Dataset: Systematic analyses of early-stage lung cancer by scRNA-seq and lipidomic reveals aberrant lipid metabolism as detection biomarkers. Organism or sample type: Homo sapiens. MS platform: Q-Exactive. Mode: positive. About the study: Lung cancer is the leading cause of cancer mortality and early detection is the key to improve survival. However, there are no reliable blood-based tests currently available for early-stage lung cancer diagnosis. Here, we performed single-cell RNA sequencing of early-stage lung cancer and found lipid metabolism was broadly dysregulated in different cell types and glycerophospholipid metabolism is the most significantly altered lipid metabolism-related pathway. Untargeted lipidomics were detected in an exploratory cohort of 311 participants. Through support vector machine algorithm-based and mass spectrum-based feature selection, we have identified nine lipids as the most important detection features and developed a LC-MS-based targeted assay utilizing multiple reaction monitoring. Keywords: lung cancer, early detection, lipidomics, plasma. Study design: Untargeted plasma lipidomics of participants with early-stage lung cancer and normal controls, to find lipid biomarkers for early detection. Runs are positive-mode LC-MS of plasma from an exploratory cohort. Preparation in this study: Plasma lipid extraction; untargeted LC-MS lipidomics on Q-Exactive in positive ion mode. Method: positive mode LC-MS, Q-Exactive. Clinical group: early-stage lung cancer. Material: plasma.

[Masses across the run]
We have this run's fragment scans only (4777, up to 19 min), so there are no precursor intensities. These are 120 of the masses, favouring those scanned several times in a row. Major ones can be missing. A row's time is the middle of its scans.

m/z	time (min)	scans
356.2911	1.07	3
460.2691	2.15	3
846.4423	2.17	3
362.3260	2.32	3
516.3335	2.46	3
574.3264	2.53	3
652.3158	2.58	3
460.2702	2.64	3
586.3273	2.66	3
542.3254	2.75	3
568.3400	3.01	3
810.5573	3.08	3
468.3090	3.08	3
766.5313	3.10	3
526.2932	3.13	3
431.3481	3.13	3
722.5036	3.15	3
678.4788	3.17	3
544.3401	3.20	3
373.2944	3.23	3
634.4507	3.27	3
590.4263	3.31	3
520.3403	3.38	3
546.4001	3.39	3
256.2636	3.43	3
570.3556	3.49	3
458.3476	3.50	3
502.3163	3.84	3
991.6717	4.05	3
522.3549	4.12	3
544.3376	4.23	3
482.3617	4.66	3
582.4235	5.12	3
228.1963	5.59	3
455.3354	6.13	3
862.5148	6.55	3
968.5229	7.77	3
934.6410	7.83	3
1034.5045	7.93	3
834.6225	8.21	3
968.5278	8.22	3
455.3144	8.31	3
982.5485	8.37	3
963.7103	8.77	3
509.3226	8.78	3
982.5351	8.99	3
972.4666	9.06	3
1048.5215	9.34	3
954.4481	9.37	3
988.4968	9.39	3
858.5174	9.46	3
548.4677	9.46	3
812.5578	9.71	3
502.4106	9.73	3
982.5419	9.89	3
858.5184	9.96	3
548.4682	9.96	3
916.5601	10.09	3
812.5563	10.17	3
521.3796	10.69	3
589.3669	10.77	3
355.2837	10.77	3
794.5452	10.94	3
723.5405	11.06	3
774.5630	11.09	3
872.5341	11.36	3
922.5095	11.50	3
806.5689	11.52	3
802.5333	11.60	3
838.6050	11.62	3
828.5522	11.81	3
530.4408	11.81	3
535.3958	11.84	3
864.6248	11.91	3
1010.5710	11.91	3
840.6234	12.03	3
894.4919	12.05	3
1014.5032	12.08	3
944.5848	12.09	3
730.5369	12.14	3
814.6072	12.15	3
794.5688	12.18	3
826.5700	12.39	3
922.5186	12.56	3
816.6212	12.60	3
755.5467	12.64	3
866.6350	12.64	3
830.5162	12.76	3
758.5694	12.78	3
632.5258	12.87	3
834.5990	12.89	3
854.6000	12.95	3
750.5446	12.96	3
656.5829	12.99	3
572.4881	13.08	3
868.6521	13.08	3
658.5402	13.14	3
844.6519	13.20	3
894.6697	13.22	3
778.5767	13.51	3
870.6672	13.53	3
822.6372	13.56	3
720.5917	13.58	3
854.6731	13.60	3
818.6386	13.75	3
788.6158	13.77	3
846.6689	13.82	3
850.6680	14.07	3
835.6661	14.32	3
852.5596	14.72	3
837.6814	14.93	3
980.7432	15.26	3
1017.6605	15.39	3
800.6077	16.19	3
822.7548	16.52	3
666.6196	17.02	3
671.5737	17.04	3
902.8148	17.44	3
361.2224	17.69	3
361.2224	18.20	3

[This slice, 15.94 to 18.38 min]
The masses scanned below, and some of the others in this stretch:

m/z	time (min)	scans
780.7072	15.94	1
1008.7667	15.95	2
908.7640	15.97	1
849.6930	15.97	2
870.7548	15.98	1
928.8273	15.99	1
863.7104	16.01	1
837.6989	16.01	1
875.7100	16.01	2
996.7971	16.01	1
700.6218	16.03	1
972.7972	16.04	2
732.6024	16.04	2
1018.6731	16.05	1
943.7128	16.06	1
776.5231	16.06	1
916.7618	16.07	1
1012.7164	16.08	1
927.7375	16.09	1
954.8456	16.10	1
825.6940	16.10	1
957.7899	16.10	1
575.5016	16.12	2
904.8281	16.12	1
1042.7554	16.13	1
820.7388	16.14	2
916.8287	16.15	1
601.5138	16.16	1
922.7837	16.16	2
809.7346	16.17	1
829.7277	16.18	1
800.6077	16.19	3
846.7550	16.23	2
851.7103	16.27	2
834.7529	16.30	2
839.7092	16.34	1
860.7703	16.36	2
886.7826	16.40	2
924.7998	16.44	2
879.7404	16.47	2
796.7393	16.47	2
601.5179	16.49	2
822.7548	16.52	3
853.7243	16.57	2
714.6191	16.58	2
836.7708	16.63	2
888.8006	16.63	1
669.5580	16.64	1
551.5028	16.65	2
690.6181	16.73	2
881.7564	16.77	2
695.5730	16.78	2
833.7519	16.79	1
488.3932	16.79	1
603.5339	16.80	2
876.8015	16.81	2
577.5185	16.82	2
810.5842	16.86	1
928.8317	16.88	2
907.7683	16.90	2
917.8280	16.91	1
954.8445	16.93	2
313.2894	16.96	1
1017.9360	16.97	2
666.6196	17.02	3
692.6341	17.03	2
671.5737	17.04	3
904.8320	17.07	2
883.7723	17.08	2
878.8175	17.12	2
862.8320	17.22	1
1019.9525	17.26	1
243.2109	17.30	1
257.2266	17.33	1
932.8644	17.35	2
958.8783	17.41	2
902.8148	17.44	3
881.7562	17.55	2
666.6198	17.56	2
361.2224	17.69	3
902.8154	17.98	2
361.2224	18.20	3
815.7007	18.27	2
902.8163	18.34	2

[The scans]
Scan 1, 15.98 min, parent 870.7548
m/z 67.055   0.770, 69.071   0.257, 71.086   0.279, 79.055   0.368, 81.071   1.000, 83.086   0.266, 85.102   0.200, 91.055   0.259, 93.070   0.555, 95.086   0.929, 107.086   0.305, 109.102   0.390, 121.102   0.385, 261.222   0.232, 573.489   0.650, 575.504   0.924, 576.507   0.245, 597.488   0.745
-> [M+NH4]+ of TG 52:5, C55H96O6 (rule-based lipid annotation).
Peak assignments:
  m/z 597.488 C39H65O4+
  m/z 575.504 C37H67O4+
  m/z 573.489 C37H65O4+
  m/z 261.222 C18H29O+
  m/z 121.102 C9H13+
  m/z 109.102 C8H13+
  m/z 107.086 C8H11+
  m/z 95.086 C7H11+
  m/z 93.070 C7H9+
  m/z 91.055 C7H7+
  m/z 85.102 C6H13+
  m/z 83.086 C6H11+
  m/z 81.071 C6H9+
  m/z 79.055 C6H7+
  m/z 71.086 C5H11+
  m/z 69.071 C5H9+
  m/z 67.055 C5H7+

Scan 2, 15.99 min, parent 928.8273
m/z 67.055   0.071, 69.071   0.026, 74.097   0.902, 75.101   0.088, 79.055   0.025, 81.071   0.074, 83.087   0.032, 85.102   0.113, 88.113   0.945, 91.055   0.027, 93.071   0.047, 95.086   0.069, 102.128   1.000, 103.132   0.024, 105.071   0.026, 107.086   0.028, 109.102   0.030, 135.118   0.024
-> Ion formula probably C59H110NO6+. Confidence 0.80.
Peak assignments:
  m/z 95.086 C7H11+
  m/z 93.071 C7H9+
  m/z 85.102 C6H13+
  m/z 81.071 C6H9+
  m/z 67.055 C5H7+

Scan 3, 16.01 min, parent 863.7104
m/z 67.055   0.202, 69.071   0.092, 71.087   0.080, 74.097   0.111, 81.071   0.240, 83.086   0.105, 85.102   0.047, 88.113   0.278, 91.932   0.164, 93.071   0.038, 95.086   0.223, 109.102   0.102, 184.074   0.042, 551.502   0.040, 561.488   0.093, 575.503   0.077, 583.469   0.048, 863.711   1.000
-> Ion formula C54H96NaO6+; adduct and structure open. Confidence 0.97. Likely class: Glycerolipids.
Peak assignments:
  m/z 863.711 C54H96NaO6+ precursor
  m/z 583.469 C36H64NaO4+
  m/z 551.502 C33H68NaO4+
  m/z 109.102 C8H13+
  m/z 95.086 C7H11+
  m/z 93.071 C7H9+
  m/z 85.102 C6H13+
  m/z 83.086 C6H11+
  m/z 81.071 C6H9+
  m/z 71.087 C5H11+
  m/z 69.071 C5H9+
  m/z 67.055 C5H7+

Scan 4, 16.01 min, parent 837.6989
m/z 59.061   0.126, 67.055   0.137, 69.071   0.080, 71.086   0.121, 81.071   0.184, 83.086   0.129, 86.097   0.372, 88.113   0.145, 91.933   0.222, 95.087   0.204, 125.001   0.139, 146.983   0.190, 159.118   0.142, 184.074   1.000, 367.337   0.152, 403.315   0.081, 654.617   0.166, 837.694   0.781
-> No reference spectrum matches. Formula: undetermined. By mass alone: 159.118 C12H15+, 95.087 C7H11+, 88.113 C5H14N+, 86.097 C5H12N+, 83.086 C6H11+, 81.071 C6H9+, 71.086 C5H11+, 69.071 C5H9+, 67.055 C5H7+, 59.061 C2H7N2+.

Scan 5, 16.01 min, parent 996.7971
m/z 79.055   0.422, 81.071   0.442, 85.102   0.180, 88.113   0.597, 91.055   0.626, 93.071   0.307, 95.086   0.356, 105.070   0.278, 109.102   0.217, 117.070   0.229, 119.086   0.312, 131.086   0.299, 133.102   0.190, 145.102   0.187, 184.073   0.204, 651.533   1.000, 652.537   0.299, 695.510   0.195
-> Ion formula C65H106NO6+; adduct and structure open. Confidence 0.99. Likely class: Glycerolipids.
Peak assignments:
  m/z 695.510 C47H67O4+
  m/z 145.102 C11H13+
  m/z 133.102 C10H13+
  m/z 131.086 C10H11+
  m/z 119.086 C9H11+
  m/z 117.070 C9H9+
  m/z 109.102 C8H13+
  m/z 105.070 C8H9+
  m/z 95.086 C7H11+
  m/z 93.071 C7H9+
  m/z 91.055 C7H7+
  m/z 85.102 C6H13+
  m/z 81.071 C6H9+
  m/z 79.055 C6H7+

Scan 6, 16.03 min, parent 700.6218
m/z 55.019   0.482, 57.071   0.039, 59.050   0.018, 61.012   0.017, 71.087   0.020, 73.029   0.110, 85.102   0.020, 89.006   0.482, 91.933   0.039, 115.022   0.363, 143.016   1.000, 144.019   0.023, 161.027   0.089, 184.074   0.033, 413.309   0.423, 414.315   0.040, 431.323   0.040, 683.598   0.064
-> Ion formula probably C42H86NO4S+. Confidence 0.58.
Peak assignments:
  m/z 143.016 C6H7O2S+
  m/z 115.022 C5H7OS+
  m/z 89.006 C3H5OS+
  m/z 73.029 C3H5O2+
  m/z 55.019 C3H3O+
Candidates for C42H82O4S [M+NH4]+, with the chance of each:
  CC(C)CCCCCCCCCCCCCCCOC(=O)CCSCCC(=O)OCCCCCCCCCCCCCCCC(C)C, p=20%
  octadecyl 3-(3-octadecoxy-3-oxopropyl)sulfanylpropanoate, CCCCCCCCCCCCCCCCCCOC(=O)CCSCCC(=O)OCCCCCCCCCCCCCCCCCC, p=11%
  CCCCCCCCC(CCCCCCCC)COC(=O)CCSCCC(=O)OCC(CCCCCCCC)CCCCCCCC, p=7%
  other, p=62%

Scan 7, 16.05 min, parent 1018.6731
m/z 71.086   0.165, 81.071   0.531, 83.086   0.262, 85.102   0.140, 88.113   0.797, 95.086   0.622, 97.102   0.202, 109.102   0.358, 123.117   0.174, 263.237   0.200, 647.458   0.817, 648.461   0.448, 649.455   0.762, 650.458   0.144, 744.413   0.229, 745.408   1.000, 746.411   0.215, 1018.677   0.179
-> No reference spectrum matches. Formula: undetermined. By mass alone: 123.117 C9H15+, 109.102 C8H13+, 97.102 C7H13+, 95.086 C7H11+, 88.113 C5H14N+, 85.102 C6H13+, 83.086 C6H11+, 81.071 C6H9+, 71.086 C5H11+.

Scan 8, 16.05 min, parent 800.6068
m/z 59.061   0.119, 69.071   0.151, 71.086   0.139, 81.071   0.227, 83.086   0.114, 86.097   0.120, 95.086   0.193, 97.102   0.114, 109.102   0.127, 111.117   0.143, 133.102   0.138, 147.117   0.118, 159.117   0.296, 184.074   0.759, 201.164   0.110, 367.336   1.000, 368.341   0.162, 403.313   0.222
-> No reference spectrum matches. Formula: undetermined. By mass alone: 147.117 C11H15+, 133.102 C10H13+, 111.117 C8H15+, 109.102 C8H13+, 97.102 C7H13+, 95.086 C7H11+, 86.097 C5H12N+, 83.086 C6H11+, 81.071 C6H9+, 71.086 C5H11+, 69.071 C5H9+, 59.061 C2H7N2+.

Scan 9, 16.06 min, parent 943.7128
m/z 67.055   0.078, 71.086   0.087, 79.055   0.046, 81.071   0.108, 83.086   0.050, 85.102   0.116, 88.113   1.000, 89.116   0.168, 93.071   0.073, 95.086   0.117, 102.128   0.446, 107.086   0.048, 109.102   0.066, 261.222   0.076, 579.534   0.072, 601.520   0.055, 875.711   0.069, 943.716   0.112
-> Ion formula C59H100KO6+; adduct and structure open. This ion alone may not settle the call. Some main peaks are unassigned, so the spectrum may be mixed.

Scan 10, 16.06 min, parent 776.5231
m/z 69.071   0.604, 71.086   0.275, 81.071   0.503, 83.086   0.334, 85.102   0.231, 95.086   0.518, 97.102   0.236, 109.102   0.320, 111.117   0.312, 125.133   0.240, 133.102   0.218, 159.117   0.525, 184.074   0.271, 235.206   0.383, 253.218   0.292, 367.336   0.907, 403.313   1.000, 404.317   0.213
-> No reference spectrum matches. Formula: undetermined. By mass alone: 159.117 C12H15+, 133.102 C10H13+, 125.133 C9H17+, 111.117 C8H15+, 109.102 C8H13+, 97.102 C7H13+, 95.086 C7H11+, 85.102 C6H13+, 83.086 C6H11+, 81.071 C6H9+, 71.086 C5H11+, 69.071 C5H9+.

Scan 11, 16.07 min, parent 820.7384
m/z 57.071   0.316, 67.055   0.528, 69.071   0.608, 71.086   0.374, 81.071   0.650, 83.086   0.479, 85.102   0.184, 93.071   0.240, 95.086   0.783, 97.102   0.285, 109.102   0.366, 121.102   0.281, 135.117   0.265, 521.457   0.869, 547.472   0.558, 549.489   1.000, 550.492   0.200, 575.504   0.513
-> Level 3: TG 48:2 | C51H94O6 | [M+NH4]+.
Peak assignments:
  m/z 575.504 C37H67O4+
  m/z 549.489 C35H65O4+
  m/z 547.472 C35H63O4+
  m/z 521.457 C33H61O4+
  m/z 135.117 C10H15+
  m/z 121.102 C9H13+
  m/z 109.102 C8H13+
  m/z 97.102 C7H13+
  m/z 95.086 C7H11+
  m/z 93.071 C7H9+
  m/z 85.102 C6H13+
  m/z 83.086 C6H11+
  m/z 81.071 C6H9+
  m/z 71.086 C5H11+
  m/z 69.071 C5H9+
  m/z 67.055 C5H7+
  m/z 57.071 C4H9+

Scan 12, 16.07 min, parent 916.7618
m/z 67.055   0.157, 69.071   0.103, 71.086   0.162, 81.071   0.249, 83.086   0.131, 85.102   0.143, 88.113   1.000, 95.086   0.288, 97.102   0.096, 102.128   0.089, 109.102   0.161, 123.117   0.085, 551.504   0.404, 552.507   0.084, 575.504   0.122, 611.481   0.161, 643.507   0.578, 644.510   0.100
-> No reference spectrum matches. Formula: undetermined. By mass alone: 123.117 C9H15+, 109.102 C8H13+, 102.128 C6H16N+, 97.102 C7H13+, 95.086 C7H11+, 88.113 C5H14N+, 85.102 C6H13+, 83.086 C6H11+, 81.071 C6H9+, 71.086 C5H11+, 69.071 C5H9+, 67.055 C5H7+.

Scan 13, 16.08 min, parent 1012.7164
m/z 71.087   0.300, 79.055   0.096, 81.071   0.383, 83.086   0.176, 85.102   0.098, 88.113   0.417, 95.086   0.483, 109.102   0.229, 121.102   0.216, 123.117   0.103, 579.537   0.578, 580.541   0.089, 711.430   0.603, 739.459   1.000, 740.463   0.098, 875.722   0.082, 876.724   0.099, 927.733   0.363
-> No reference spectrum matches. Formula: undetermined. By mass alone: 123.117 C9H15+, 121.102 C9H13+, 109.102 C8H13+, 95.086 C7H11+, 88.113 C5H14N+, 85.102 C6H13+, 83.086 C6H11+, 81.071 C6H9+, 79.055 C6H7+, 71.087 C5H11+.

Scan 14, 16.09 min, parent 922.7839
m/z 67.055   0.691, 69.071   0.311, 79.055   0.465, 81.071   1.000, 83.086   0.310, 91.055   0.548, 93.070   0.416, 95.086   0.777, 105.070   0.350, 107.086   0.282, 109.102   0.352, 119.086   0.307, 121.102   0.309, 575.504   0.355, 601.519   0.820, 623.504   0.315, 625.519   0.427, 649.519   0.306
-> [M+NH4]+ of TG 56:7, C59H100O6 (rule-based lipid annotation).
Peak assignments:
  m/z 649.519 C43H69O4+
  m/z 625.519 C41H69O4+
  m/z 623.504 C41H67O4+
  m/z 601.519 C39H69O4+
  m/z 575.504 C37H67O4+
  m/z 121.102 C9H13+
  m/z 119.086 C9H11+
  m/z 109.102 C8H13+
  m/z 107.086 C8H11+
  m/z 105.070 C8H9+
  m/z 95.086 C7H11+
  m/z 93.070 C7H9+
  m/z 91.055 C7H7+
  m/z 83.086 C6H11+
  m/z 81.071 C6H9+
  m/z 79.055 C6H7+
  m/z 69.071 C5H9+
  m/z 67.055 C5H7+

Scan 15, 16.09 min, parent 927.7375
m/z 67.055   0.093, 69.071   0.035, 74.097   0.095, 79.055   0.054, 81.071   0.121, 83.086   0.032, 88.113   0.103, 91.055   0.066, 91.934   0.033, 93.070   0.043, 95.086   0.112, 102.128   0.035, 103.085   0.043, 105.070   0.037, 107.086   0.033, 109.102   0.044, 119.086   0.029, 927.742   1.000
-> Comes out with scan 14, and together they fit one molecule, C59H100O6, as [M+NH4]+ there and [M+Na]+ here. So this ion is probably C59H100NaO6+.
Peak assignments:
  m/z 927.742 C59H100NaO6+ precursor
  m/z 119.086 C9H11+
  m/z 109.102 C8H13+
  m/z 107.086 C8H11+
  m/z 105.070 C8H9+
  m/z 95.086 C7H11+
  m/z 93.070 C7H9+
  m/z 91.055 C7H7+
  m/z 83.086 C6H11+
  m/z 81.071 C6H9+
  m/z 79.055 C6H7+
  m/z 69.071 C5H9+
  m/z 67.055 C5H7+

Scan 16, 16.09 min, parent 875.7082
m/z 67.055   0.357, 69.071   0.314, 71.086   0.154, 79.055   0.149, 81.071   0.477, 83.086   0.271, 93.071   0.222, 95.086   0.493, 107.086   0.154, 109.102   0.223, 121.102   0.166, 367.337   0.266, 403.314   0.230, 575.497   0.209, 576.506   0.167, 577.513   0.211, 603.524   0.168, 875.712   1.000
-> Elutes with scan 1, and the two masses fit one molecule, C55H96O6, as [M+NH4]+ there and [M+Na]+ here. The ion is then C55H96NaO6+.
Peak assignments:
  m/z 875.712 C55H96NaO6+ precursor
  m/z 121.102 C9H13+
  m/z 109.102 C8H13+
  m/z 107.086 C8H11+
  m/z 95.086 C7H11+
  m/z 93.071 C7H9+
  m/z 83.086 C6H11+
  m/z 81.071 C6H9+
  m/z 79.055 C6H7+
  m/z 71.086 C5H11+
  m/z 69.071 C5H9+
  m/z 67.055 C5H7+

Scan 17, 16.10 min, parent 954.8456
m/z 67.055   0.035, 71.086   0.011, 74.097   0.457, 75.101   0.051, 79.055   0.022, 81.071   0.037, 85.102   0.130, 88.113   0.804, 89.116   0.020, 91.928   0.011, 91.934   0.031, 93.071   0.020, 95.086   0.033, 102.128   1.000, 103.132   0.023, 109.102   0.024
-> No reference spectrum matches. Formula: undetermined. By mass alone: 102.128 C6H16N+, 88.113 C5H14N+, 85.102 C6H13+, 74.097 C4H12N+.

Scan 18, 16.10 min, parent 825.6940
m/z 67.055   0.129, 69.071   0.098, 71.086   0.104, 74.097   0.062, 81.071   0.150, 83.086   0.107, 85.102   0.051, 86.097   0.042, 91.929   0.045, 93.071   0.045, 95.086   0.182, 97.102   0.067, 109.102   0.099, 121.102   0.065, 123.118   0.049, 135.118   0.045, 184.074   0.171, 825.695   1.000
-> Elutes with scan 11, and the two masses fit one molecule, C51H94O6, as [M+NH4]+ there and [M+Na]+ here. From this scan alone: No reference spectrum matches. Formula: undetermined. By mass alone: 135.118 C10H15+, 123.118 C9H15+, 121.102 C9H13+, 109.102 C8H13+, 97.102 C7H13+, 95.086 C7H11+, 93.071 C7H9+, 86.097 C5H12N+, 85.102 C6H13+, 83.086 C6H11+, 81.071 C6H9+, 74.097 C4H12N+, 71.086 C5H11+, 69.071 C5H9+, 67.055 C5H7+.

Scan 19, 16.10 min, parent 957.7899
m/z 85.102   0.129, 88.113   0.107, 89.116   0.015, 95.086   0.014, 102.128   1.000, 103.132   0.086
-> Ion formula probably C61H106NaO6+. This ion alone may not settle the call. Some main peaks are unassigned, so the spectrum may be mixed.

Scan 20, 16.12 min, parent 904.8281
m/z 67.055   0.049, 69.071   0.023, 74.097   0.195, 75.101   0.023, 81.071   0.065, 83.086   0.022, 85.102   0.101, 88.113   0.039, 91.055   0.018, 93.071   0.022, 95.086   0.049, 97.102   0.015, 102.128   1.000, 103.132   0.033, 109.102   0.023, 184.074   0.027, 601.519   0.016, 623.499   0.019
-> Ion formula probably C57H110NO6+. Confidence 0.86.
Peak assignments:
  m/z 95.086 C7H11+
  m/z 85.102 C6H13+
  m/z 81.071 C6H9+
  m/z 67.055 C5H7+

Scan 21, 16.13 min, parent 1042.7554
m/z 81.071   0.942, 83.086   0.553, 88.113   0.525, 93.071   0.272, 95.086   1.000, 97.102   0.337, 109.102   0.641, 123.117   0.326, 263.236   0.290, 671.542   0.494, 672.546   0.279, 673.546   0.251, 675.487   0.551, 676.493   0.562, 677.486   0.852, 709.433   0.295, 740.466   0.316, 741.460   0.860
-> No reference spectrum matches. Formula: undetermined. By mass alone: 123.117 C9H15+, 109.102 C8H13+, 97.102 C7H13+, 95.086 C7H11+, 93.071 C7H9+, 88.113 C5H14N+, 83.086 C6H11+, 81.071 C6H9+.

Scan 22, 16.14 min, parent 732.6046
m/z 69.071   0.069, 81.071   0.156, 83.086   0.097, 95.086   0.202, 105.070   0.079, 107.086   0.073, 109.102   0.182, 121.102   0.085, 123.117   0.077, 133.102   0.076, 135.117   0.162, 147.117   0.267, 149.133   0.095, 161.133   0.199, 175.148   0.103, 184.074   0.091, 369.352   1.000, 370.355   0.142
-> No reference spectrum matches. Formula: undetermined. By mass alone: 161.133 C12H17+, 149.133 C11H17+, 147.117 C11H15+, 135.117 C10H15+, 133.102 C10H13+, 123.117 C9H15+, 121.102 C9H13+, 109.102 C8H13+, 107.086 C8H11+, 105.070 C8H9+, 95.086 C7H11+, 83.086 C6H11+, 81.071 C6H9+, 69.071 C5H9+.

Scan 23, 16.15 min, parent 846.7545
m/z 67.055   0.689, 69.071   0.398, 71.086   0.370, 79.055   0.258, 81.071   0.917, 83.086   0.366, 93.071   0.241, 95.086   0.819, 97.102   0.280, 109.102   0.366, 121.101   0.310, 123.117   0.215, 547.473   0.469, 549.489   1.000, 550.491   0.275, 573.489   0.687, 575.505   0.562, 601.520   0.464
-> Lipid: TG 50:3 (C53H96O6, [M+NH4]+).
Peak assignments:
  m/z 601.520 C39H69O4+
  m/z 575.505 C37H67O4+
  m/z 573.489 C37H65O4+
  m/z 549.489 C35H65O4+
  m/z 547.473 C35H63O4+
  m/z 123.117 C9H15+
  m/z 121.101 C9H13+
  m/z 109.102 C8H13+
  m/z 97.102 C7H13+
  m/z 95.086 C7H11+
  m/z 93.071 C7H9+
  m/z 83.086 C6H11+
  m/z 81.071 C6H9+
  m/z 79.055 C6H7+
  m/z 71.086 C5H11+
  m/z 69.071 C5H9+
  m/z 67.055 C5H7+

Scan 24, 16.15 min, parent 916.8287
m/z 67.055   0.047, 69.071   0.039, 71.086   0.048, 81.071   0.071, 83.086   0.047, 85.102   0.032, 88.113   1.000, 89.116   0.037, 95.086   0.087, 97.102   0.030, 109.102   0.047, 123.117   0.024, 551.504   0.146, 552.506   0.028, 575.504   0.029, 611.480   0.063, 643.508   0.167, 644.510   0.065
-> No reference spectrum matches. Formula: undetermined. By mass alone: 95.086 C7H11+, 88.113 C5H14N+, 81.071 C6H9+.

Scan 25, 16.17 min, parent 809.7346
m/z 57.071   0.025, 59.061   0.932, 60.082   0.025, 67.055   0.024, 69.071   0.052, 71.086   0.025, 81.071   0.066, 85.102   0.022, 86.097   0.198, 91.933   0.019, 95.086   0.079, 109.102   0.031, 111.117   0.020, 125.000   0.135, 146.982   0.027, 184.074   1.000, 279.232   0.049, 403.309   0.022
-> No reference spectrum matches. Formula: undetermined. By mass alone: 95.086 C7H11+, 86.097 C5H12N+, 81.071 C6H9+, 69.071 C5H9+, 59.061 C2H7N2+.

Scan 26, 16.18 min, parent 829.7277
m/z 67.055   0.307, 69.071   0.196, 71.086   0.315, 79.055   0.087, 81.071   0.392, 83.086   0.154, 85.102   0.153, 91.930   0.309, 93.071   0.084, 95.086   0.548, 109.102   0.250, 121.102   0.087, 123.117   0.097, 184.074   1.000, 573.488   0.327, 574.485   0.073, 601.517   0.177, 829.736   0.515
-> Appears at about the same time as scan 23, and together they fit one molecule, C53H96O6, as [M+NH4]+ there and [M+H]+ here. Going by this scan only: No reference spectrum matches. Formula: undetermined. By mass alone: 123.117 C9H15+, 121.102 C9H13+, 109.102 C8H13+, 95.086 C7H11+, 93.071 C7H9+, 85.102 C6H13+, 83.086 C6H11+, 81.071 C6H9+, 79.055 C6H7+, 71.086 C5H11+, 69.071 C5H9+, 67.055 C5H7+.

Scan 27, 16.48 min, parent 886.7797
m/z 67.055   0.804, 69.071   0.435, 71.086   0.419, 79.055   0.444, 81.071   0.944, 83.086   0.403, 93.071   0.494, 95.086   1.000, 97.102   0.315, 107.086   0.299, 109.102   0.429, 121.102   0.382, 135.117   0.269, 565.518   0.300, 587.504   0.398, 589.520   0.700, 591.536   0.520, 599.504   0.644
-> Ion formula probably C56H104NO6+.
Peak assignments:
  m/z 599.504 C39H67O4+
  m/z 591.536 C38H71O4+
  m/z 589.520 C38H69O4+
  m/z 587.504 C38H67O4+
  m/z 565.518 C36H69O4+
  m/z 135.117 C10H15+
  m/z 121.102 C9H13+
  m/z 109.102 C8H13+
  m/z 107.086 C8H11+
  m/z 97.102 C7H13+
  m/z 95.086 C7H11+
  m/z 93.071 C7H9+
  m/z 83.086 C6H11+
  m/z 81.071 C6H9+
  m/z 79.055 C6H7+
  m/z 71.086 C5H11+
  m/z 69.071 C5H9+
  m/z 67.055 C5H7+

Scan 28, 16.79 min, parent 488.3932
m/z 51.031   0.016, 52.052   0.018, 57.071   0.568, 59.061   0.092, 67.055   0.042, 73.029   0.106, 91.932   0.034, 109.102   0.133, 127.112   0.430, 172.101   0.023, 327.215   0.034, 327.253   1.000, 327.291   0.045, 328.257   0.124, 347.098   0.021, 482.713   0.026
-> Ion formula probably C27H54NO6+.
Peak assignments:
  m/z 327.291 C20H39O3+ (C7H15NO3 lost)
  m/z 327.253 C19H35O4+ (C8H19NO2 lost)
  m/z 127.112 C8H15O+
  m/z 109.102 C8H13+
  m/z 73.029 C3H5O2+
  m/z 67.055 C5H7+
  m/z 57.071 C4H9+

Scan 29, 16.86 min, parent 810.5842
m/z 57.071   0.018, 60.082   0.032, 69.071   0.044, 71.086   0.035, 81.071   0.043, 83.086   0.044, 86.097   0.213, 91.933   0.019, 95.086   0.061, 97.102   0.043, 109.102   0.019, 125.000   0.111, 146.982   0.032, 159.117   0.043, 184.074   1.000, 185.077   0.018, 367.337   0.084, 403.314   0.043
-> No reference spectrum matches. Formula: undetermined. By mass alone: 95.086 C7H11+, 86.097 C5H12N+.

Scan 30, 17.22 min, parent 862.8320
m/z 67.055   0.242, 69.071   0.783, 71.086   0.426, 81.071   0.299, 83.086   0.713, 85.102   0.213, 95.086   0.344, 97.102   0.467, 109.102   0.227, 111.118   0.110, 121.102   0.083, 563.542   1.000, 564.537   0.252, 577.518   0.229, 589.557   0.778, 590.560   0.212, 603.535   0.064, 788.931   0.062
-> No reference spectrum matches. Formula: undetermined. By mass alone: 121.102 C9H13+, 111.118 C8H15+, 109.102 C8H13+, 97.102 C7H13+, 95.086 C7H11+, 85.102 C6H13+, 83.086 C6H11+, 81.071 C6H9+, 71.086 C5H11+, 69.071 C5H9+, 67.055 C5H7+.

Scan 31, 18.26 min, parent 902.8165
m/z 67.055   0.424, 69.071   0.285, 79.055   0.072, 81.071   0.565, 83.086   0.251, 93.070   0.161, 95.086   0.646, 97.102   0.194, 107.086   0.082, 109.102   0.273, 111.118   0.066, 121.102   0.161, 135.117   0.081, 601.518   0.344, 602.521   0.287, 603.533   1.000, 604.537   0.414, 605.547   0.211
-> Ion formula C57H108NO6+; adduct and structure open. Confidence 1.00. Likely class: Glycerolipids.
Peak assignments:
  m/z 602.521 C38H68NO4+
  m/z 601.518 C39H69O4+
  m/z 135.117 C10H15+
  m/z 121.102 C9H13+
  m/z 111.118 C8H15+
  m/z 109.102 C8H13+
  m/z 107.086 C8H11+
  m/z 97.102 C7H13+
  m/z 95.086 C7H11+
  m/z 93.070 C7H9+
  m/z 83.086 C6H11+
  m/z 81.071 C6H9+
  m/z 79.055 C6H7+
  m/z 69.071 C5H9+
  m/z 67.055 C5H7+

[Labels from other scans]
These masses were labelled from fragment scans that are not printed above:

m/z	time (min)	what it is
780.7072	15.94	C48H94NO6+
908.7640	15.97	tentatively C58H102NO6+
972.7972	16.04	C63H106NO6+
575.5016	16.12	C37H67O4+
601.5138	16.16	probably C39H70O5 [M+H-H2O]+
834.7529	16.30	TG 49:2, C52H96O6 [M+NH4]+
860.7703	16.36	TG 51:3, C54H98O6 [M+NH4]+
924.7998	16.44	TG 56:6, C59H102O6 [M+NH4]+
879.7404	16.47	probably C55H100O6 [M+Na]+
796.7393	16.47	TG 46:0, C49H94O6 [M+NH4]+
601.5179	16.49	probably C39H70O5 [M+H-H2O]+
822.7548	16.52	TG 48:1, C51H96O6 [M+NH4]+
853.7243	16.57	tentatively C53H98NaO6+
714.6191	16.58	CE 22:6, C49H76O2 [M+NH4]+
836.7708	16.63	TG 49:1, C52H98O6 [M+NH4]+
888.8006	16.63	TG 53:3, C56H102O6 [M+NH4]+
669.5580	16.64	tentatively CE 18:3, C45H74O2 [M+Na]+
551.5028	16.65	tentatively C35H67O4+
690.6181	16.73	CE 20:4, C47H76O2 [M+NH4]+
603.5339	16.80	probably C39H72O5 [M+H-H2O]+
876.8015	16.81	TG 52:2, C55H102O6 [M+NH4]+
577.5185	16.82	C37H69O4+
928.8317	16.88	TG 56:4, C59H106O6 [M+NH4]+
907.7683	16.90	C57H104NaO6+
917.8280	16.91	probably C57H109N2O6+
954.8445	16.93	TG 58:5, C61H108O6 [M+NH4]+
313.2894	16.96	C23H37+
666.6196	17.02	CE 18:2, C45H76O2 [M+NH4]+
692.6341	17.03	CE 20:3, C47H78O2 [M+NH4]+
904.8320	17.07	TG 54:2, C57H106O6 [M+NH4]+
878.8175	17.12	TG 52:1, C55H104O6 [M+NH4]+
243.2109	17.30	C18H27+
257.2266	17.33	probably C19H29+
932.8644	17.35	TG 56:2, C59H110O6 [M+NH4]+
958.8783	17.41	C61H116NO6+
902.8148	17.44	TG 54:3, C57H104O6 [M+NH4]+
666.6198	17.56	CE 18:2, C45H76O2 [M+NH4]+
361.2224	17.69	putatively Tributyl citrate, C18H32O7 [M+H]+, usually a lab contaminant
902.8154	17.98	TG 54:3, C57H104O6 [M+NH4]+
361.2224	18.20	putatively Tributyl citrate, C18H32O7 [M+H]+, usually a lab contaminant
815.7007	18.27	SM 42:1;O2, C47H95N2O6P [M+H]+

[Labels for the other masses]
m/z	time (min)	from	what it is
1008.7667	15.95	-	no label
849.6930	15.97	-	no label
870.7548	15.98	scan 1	TG 52:5, C55H96O6 [M+NH4]+
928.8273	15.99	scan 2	tentatively C59H110NO6+
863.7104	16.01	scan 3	C54H96NaO6+
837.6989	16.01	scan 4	no label
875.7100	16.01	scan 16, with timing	probably [M+Na]+ of the molecule that gives 870.7548 (TG 52:5)
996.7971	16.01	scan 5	C65H106NO6+
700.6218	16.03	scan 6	tentatively C42H86NO4S+
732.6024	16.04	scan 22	no label
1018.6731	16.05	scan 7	no label
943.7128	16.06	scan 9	probably C59H100KO6+ (the spectrum may be mixed)
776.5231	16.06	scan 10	no label
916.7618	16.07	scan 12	no label
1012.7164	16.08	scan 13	no label
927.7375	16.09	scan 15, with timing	probably [M+Na]+ of the molecule that gives 922.7837 (TG 56:7)
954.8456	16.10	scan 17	no label
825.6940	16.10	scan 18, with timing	probably [M+Na]+ of the molecule that gives 820.7388 (TG 48:2)
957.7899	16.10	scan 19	tentatively C61H106NaO6+ (the spectrum may be mixed)
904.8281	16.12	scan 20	tentatively C57H110NO6+
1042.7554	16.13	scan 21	no label
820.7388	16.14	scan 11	TG 48:2, C51H94O6 [M+NH4]+
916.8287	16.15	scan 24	no label
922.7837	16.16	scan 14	TG 56:7, C59H100O6 [M+NH4]+
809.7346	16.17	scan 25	no label
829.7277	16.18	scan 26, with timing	probably [M+H]+ of the molecule that gives 846.7550 (TG 50:3)
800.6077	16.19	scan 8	no label
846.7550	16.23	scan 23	TG 50:3, C53H96O6 [M+NH4]+
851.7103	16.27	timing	probably [M+Na]+ of the molecule that gives 846.7550 (TG 50:3)
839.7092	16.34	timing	probably [M+Na]+ of the molecule that gives 834.7529 (TG 49:2)
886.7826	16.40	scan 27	tentatively C56H104NO6+
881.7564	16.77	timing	probably [M+Na]+ of the molecule that gives 876.8015 (TG 52:2)
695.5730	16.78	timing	probably [M+Na]+ of the molecule that gives 690.6181 (CE 20:4)
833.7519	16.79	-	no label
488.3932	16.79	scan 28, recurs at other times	tentatively C27H54NO6+ (perhaps background, or a peak's tail)
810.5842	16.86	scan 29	no label
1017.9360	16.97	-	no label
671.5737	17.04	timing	probably [M+Na]+ of the molecule that gives 666.6196 (CE 18:2)
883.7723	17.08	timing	probably [M+Na]+ of the molecule that gives 878.8175 (TG 52:1)
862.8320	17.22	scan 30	no label
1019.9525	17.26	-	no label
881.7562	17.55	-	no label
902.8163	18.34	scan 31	C57H108NO6+

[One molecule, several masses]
- At 15.98 min, 2 masses probably come from one molecule, TG 52:5 (C55H96O6): 870.7548 [M+NH4]+ and 875.7100 [M+Na]+.
- At 16.14 min, 2 masses probably come from one molecule, TG 48:2 (C51H94O6): 820.7388 [M+NH4]+ and 825.6940 [M+Na]+.
- At 16.16 min, 2 masses probably come from one molecule, TG 56:7 (C59H100O6): 922.7837 [M+NH4]+ and 927.7375 [M+Na]+.
- At 16.23 min, 3 masses probably come from one molecule, TG 50:3 (C53H96O6): 846.7550 [M+NH4]+, 829.7277 [M+H]+ and 851.7103 [M+Na]+.
- At 16.30 min, 2 masses probably come from one molecule, TG 49:2 (C52H96O6): 834.7529 [M+NH4]+ and 839.7092 [M+Na]+.
- At 16.73 min, 2 masses probably come from one molecule, CE 20:4 (C47H76O2): 690.6181 [M+NH4]+ and 695.5730 [M+Na]+.
- At 16.81 min, 2 masses probably come from one molecule, TG 52:2 (C55H102O6): 876.8015 [M+NH4]+ and 881.7564 [M+Na]+.
- At 17.02 min, 2 masses probably come from one molecule, CE 18:2 (C45H76O2): 666.6196 [M+NH4]+ and 671.5737 [M+Na]+.
- At 17.12 min, 2 masses probably come from one molecule, TG 52:1 (C55H104O6): 878.8175 [M+NH4]+ and 883.7723 [M+Na]+.